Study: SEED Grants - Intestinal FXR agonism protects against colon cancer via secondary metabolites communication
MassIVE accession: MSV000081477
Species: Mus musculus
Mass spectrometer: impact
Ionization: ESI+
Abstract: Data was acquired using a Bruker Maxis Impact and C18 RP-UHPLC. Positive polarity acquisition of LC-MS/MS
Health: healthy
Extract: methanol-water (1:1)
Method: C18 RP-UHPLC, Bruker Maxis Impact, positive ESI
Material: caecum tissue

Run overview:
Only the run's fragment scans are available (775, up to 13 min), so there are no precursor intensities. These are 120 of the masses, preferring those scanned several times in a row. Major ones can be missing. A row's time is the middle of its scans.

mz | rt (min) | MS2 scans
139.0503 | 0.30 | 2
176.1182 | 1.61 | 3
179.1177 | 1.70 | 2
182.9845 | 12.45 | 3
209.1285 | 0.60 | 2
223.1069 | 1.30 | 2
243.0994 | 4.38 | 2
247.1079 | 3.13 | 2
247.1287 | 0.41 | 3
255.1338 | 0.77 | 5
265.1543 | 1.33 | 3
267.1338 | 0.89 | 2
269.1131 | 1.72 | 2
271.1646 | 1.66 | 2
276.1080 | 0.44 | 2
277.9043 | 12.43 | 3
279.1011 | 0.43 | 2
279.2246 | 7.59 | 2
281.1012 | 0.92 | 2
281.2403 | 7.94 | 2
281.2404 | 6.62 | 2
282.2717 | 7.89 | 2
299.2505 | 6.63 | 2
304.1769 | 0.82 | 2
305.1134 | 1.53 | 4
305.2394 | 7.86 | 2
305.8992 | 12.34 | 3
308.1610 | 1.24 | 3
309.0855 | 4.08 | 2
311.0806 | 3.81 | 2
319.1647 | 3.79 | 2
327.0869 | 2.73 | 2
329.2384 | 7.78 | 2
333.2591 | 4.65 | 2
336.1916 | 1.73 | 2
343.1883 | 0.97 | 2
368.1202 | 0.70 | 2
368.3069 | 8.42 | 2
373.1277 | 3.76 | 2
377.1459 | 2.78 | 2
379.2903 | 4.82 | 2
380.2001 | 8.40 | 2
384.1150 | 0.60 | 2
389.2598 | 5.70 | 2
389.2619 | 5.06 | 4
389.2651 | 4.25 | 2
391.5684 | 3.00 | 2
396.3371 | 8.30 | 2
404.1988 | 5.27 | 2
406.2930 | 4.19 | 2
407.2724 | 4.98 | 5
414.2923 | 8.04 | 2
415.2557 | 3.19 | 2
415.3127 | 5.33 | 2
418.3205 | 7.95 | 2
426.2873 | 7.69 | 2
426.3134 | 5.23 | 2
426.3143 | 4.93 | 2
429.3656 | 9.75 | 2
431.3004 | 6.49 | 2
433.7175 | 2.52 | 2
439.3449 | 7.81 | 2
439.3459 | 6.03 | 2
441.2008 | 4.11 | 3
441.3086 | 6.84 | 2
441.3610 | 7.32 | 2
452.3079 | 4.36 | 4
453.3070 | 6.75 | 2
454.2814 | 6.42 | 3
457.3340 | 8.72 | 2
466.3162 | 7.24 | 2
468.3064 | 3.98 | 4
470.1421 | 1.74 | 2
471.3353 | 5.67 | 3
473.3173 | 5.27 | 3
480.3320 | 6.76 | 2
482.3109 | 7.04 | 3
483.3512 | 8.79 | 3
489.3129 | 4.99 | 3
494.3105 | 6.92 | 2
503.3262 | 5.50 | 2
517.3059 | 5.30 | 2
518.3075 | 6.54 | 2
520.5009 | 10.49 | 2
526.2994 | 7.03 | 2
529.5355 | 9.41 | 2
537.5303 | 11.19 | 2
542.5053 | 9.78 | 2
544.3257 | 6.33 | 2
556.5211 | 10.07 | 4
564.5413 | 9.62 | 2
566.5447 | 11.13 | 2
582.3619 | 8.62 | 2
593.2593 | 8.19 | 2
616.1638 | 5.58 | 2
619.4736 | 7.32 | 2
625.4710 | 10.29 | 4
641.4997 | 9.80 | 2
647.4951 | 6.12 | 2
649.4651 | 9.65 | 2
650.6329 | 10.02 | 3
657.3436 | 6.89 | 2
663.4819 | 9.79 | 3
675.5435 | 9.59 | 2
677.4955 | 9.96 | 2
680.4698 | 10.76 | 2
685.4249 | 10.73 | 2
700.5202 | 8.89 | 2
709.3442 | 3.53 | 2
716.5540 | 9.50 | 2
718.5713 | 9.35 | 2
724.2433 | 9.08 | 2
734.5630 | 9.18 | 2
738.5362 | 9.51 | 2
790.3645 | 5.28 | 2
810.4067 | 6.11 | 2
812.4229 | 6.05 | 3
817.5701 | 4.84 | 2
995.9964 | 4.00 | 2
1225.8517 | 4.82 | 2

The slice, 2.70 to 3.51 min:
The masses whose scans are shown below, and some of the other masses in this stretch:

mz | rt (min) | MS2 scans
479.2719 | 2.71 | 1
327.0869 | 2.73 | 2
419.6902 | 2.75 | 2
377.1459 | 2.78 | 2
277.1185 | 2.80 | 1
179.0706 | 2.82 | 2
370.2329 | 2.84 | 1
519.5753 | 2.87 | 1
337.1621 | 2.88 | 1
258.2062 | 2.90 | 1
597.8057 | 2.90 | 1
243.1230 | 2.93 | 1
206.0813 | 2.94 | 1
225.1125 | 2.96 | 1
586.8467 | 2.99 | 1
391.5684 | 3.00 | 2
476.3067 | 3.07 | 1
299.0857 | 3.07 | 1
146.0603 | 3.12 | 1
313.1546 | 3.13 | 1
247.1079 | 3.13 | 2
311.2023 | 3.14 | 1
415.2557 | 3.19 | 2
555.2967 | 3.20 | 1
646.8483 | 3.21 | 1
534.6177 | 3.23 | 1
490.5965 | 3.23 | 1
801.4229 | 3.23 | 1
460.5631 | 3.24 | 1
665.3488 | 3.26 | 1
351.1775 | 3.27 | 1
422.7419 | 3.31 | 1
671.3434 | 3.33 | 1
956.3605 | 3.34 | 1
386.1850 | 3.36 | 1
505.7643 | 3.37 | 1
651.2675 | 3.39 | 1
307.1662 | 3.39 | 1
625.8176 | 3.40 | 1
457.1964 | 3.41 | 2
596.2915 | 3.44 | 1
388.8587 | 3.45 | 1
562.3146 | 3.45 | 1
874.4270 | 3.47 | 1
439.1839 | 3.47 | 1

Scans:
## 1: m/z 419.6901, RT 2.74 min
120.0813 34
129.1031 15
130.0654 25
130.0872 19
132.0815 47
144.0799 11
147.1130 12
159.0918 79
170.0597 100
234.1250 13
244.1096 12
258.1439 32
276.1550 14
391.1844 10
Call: Fragments with one fitting formula: 159.0918 C10H11N2+, 132.0815 C9H10N+, 130.0872 C6H12NO2+, 130.0654 C9H8N+, 120.0813 C8H10N+. Commonly read as 159.0918 (tryptophan immonium), 130.0654 (indole methylene), 120.0813 (phenylalanine immonium), though other structures fit. Formula: undetermined. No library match.

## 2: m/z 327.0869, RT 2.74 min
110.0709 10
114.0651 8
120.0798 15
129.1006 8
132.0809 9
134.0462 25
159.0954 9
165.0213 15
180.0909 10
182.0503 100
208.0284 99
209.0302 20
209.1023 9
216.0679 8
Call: [M+H]+ of C11H14N6O4S, probably CSc1nc(NC(=O)NC(C(=O)O)C(C)O)c2[nH]cnc2n1.
Structure candidates for C11H14N6O4S [M+H]+, most likely first:
- CSc1nc(NC(=O)NC(C(=O)O)C(C)O)c2[nH]cnc2n1 0.70
- not listed 0.30

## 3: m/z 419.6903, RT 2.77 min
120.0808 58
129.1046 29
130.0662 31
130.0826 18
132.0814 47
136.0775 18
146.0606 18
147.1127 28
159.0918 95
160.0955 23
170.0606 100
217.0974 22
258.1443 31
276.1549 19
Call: Fragments with one fitting formula: 159.0918 C10H11N2+, 147.1127 C6H15N2O2+, 132.0814 C9H10N+, 130.0662 C9H8N+, 120.0808 C8H10N+. Commonly read as 159.0918 (tryptophan immonium), 130.0662 (indole methylene), 120.0808 (phenylalanine immonium), though other structures fit. Formula: undetermined. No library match.

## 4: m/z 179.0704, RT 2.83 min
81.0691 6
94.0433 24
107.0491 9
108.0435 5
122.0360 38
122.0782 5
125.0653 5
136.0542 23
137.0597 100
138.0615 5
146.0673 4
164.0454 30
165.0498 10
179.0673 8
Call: Mass differences fit C2H2O to 137.0597. Tentative composition C10H11O3+. This spectrum alone may not be enough to confirm it.

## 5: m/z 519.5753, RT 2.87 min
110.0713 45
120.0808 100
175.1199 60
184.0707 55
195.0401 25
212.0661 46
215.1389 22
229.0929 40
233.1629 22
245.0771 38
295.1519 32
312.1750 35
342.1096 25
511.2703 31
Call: Fragments with one fitting formula: 120.0808 C8H10N+. Commonly read as 120.0808 (phenylalanine immonium), though other structures fit. Formula: undetermined. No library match.

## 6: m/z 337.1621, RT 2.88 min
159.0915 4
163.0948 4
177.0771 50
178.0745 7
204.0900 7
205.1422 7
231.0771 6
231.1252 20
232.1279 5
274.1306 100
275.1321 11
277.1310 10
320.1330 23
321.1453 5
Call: Tentative formulas, best first: C17H22N4NaO2+, score 0.09. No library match.

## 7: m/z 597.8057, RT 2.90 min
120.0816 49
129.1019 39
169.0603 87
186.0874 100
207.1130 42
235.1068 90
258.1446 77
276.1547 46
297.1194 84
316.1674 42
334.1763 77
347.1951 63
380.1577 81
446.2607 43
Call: Fragments with one fitting formula: 169.0603 C7H9N2O3+, 120.0816 C8H10N+. Commonly read as 120.0816 (phenylalanine immonium), though other structures fit. Formula: undetermined. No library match.

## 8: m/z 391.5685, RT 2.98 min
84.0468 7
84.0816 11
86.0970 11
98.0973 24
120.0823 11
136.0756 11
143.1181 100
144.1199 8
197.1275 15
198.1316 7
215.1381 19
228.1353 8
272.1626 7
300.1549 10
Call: Fragments with one fitting formula: 98.0973 C6H12N+, 86.0970 C5H12N+, 84.0816 C5H10N+. Formula: undetermined. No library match.

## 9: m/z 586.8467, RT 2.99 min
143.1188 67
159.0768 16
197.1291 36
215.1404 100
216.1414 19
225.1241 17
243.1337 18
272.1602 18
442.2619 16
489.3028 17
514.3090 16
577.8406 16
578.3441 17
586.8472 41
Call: Fragments with one fitting formula: 143.1188 C7H15N2O+. Formula: undetermined. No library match.

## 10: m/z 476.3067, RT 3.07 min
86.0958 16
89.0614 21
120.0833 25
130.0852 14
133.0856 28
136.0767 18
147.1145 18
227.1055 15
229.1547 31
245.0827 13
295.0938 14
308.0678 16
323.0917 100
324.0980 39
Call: Fragments with one fitting formula: 136.0767 C8H10NO+, 86.0958 C5H12N+. Commonly read as 136.0767 (tyrosine immonium), 86.0958 (leucine or isoleucine immonium), though other structures fit. Formula: undetermined. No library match.

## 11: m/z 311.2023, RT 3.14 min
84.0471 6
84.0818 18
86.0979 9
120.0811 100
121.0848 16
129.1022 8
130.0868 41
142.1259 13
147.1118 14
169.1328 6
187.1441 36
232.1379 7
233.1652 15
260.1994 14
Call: Fragments with one fitting formula: 84.0818 C5H10N+. Commonly read as 84.0818 (lysine or pipecolate immonium), though other structures fit. Formula: undetermined. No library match.

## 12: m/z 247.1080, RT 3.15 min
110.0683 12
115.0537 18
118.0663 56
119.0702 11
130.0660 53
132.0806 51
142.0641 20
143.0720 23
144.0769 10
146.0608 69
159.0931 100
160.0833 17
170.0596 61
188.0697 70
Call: Mass differences fit C5H7NO3 to 118.0663. Tentative composition C13H15N2O3+. This scan alone may not settle the call.

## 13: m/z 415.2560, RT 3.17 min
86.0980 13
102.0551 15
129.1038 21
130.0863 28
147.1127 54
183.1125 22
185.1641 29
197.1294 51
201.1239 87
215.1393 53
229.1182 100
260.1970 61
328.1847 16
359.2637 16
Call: Fragments with one fitting formula: 147.1127 C6H15N2O2+, 102.0551 C4H8NO2+. Formula: undetermined. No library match.

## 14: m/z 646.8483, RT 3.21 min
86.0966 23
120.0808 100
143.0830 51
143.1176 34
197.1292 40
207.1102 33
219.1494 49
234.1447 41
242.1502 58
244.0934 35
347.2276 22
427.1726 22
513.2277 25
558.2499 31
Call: Fragments with one fitting formula: 120.0808 C8H10N+, 86.0966 C5H12N+. Commonly read as 120.0808 (phenylalanine immonium), 86.0966 (leucine or isoleucine immonium), though other structures fit. Formula: undetermined. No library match.

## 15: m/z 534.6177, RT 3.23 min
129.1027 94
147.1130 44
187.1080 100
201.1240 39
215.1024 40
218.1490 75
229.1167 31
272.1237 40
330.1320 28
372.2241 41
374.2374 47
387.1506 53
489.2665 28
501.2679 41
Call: Fragments with one fitting formula: 147.1130 C6H15N2O2+, 129.1027 C6H13N2O+. Formula: undetermined. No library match.

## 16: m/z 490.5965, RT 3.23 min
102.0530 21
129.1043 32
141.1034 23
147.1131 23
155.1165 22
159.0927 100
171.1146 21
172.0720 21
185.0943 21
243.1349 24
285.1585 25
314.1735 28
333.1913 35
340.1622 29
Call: Fragments with one fitting formula: 147.1131 C6H15N2O2+, 141.1034 C7H13N2O+. Formula: undetermined. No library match.

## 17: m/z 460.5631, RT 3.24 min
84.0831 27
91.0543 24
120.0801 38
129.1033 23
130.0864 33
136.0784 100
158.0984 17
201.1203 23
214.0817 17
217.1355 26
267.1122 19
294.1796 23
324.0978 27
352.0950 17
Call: Fragments with one fitting formula: 129.1033 C6H13N2O+, 91.0543 C7H7+. Commonly read as 91.0543 (benzyl or tropylium), though other structures fit. Formula: undetermined. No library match.

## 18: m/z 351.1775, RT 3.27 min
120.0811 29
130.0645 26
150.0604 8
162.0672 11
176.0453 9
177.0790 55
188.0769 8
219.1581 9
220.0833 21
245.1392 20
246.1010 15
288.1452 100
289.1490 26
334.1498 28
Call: Fragments with one fitting formula: 130.0645 C9H8N+, 120.0811 C8H10N+. Commonly read as 130.0645 (indole methylene), 120.0811 (phenylalanine immonium), though other structures fit. Tentative formulas, best first: C14H27N2O8+, score 0.25. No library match.

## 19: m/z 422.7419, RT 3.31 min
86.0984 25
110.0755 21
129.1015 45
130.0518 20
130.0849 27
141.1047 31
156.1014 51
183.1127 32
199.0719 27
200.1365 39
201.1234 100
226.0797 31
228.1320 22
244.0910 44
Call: Formula: undetermined. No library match.

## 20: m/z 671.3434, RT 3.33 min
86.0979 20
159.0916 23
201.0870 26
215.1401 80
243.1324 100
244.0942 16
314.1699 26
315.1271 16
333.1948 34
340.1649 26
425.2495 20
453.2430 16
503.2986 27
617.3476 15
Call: Fragments with one fitting formula: 159.0916 C10H11N2+. Commonly read as 159.0916 (tryptophan immonium), though other structures fit. Formula: undetermined. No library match.

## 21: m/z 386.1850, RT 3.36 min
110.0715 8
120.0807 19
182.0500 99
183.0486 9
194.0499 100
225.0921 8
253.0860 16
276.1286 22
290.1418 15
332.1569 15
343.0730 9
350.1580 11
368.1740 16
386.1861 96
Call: Mass differences fit H2O to 368.1740. Fragments with one fitting formula: 120.0807 C8H10N+. Commonly read as 120.0807 (phenylalanine immonium), though other structures fit. Formula: undetermined. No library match.

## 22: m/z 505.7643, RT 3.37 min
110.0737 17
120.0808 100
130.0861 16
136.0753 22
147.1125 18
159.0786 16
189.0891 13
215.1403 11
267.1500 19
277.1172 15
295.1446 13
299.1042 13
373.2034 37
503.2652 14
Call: Fragments with one fitting formula: 147.1125 C6H15N2O2+, 120.0808 C8H10N+. Commonly read as 120.0808 (phenylalanine immonium), though other structures fit. Formula: undetermined. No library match.

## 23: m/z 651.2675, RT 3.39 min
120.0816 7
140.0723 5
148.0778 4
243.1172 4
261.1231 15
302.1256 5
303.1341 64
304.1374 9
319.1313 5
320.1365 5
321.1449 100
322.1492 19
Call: Peaks explained: 321.1449 C16H21N2O5+, 303.1341 C16H19N2O4+, 261.1231 C14H17N2O3+, 120.0816 C8H10N+. Tentative composition C33H39N4O10+.

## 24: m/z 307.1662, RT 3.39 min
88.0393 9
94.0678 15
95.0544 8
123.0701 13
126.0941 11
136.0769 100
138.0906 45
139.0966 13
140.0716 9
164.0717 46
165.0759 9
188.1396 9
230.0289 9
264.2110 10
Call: Fragment formulas: 164.0717 C9H10NO2+, 138.0906 C8H12NO+, 136.0769 C8H10NO+. Tentative composition C16H23N2O4+.

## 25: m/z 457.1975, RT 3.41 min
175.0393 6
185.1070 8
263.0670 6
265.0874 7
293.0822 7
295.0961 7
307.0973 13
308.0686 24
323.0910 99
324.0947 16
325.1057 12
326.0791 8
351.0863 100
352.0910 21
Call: Assigned product ions: 325.1057 C19H17O5+, 323.0910 C19H15O5+, 307.0973 C19H15O4+, 293.0822 C18H13O4+, 265.0874 C17H13O3+, 185.1070 C12H13N2+. Tentative composition C24H29N2O7+.

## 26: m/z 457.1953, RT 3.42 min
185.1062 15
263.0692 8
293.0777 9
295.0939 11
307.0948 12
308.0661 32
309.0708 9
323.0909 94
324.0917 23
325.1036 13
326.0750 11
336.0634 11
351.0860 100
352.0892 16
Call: Tentative composition C24H29N2O7+.

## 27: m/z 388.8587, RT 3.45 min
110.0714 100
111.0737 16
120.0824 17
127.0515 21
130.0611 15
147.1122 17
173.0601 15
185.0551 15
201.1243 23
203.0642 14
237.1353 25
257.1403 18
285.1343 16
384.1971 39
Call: Fragments with one fitting formula: 147.1122 C6H15N2O2+. Formula: undetermined. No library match.

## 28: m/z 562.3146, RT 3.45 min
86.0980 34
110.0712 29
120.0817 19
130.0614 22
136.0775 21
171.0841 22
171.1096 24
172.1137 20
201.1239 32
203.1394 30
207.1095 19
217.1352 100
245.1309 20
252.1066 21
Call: Fragments with one fitting formula: 120.0817 C8H10N+, 110.0712 C5H8N3+. Commonly read as 120.0817 (phenylalanine immonium), 110.0712 (histidine immonium), though other structures fit. Formula: undetermined. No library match.

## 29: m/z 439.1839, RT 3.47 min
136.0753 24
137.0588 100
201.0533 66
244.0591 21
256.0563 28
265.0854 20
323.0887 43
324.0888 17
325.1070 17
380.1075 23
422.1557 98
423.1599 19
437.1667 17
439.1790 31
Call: Tentative formulas, best first: C19H27N4O8+, score 0.25. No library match.

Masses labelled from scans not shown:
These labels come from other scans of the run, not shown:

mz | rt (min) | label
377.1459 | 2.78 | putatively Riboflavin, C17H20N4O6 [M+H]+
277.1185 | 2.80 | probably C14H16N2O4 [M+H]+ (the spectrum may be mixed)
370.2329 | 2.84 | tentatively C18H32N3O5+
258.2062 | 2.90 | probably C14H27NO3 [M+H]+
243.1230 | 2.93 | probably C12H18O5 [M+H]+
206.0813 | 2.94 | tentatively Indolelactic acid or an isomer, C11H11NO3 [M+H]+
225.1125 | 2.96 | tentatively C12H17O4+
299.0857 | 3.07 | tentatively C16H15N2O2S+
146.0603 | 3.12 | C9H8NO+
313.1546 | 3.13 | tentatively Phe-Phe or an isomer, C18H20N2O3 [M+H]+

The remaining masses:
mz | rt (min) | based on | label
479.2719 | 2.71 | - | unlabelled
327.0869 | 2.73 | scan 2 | likely CSc1nc(NC(=O)NC(C(=O)O)C(C)O)c2[nH]cnc2n1, C11H14N6O4S [M+H]+
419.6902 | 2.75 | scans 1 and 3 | unlabelled
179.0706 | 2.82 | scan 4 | tentatively C10H11O3+
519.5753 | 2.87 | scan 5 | unlabelled
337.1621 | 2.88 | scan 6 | unlabelled
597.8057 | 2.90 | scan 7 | unlabelled
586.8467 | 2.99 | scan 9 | unlabelled
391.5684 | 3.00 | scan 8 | unlabelled
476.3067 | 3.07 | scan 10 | unlabelled
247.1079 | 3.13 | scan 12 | tentatively C13H15N2O3+
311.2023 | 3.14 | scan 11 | unlabelled
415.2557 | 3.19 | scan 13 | unlabelled
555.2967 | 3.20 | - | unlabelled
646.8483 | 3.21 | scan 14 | unlabelled
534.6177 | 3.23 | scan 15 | unlabelled
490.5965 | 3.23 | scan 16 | unlabelled
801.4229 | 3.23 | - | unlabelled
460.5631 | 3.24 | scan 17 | unlabelled
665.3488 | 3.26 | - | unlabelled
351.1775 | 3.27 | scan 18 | unlabelled
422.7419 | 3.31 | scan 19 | unlabelled
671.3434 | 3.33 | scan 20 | unlabelled
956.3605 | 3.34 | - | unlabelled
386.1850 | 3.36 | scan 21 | unlabelled
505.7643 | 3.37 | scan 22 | unlabelled
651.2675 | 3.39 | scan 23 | tentatively C33H39N4O10+
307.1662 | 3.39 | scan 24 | tentatively C16H23N2O4+
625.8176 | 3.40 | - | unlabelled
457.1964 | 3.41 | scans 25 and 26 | tentatively C24H29N2O7+
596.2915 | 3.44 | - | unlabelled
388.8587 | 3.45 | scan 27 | unlabelled
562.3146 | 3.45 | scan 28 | unlabelled
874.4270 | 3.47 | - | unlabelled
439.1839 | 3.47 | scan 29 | unlabelled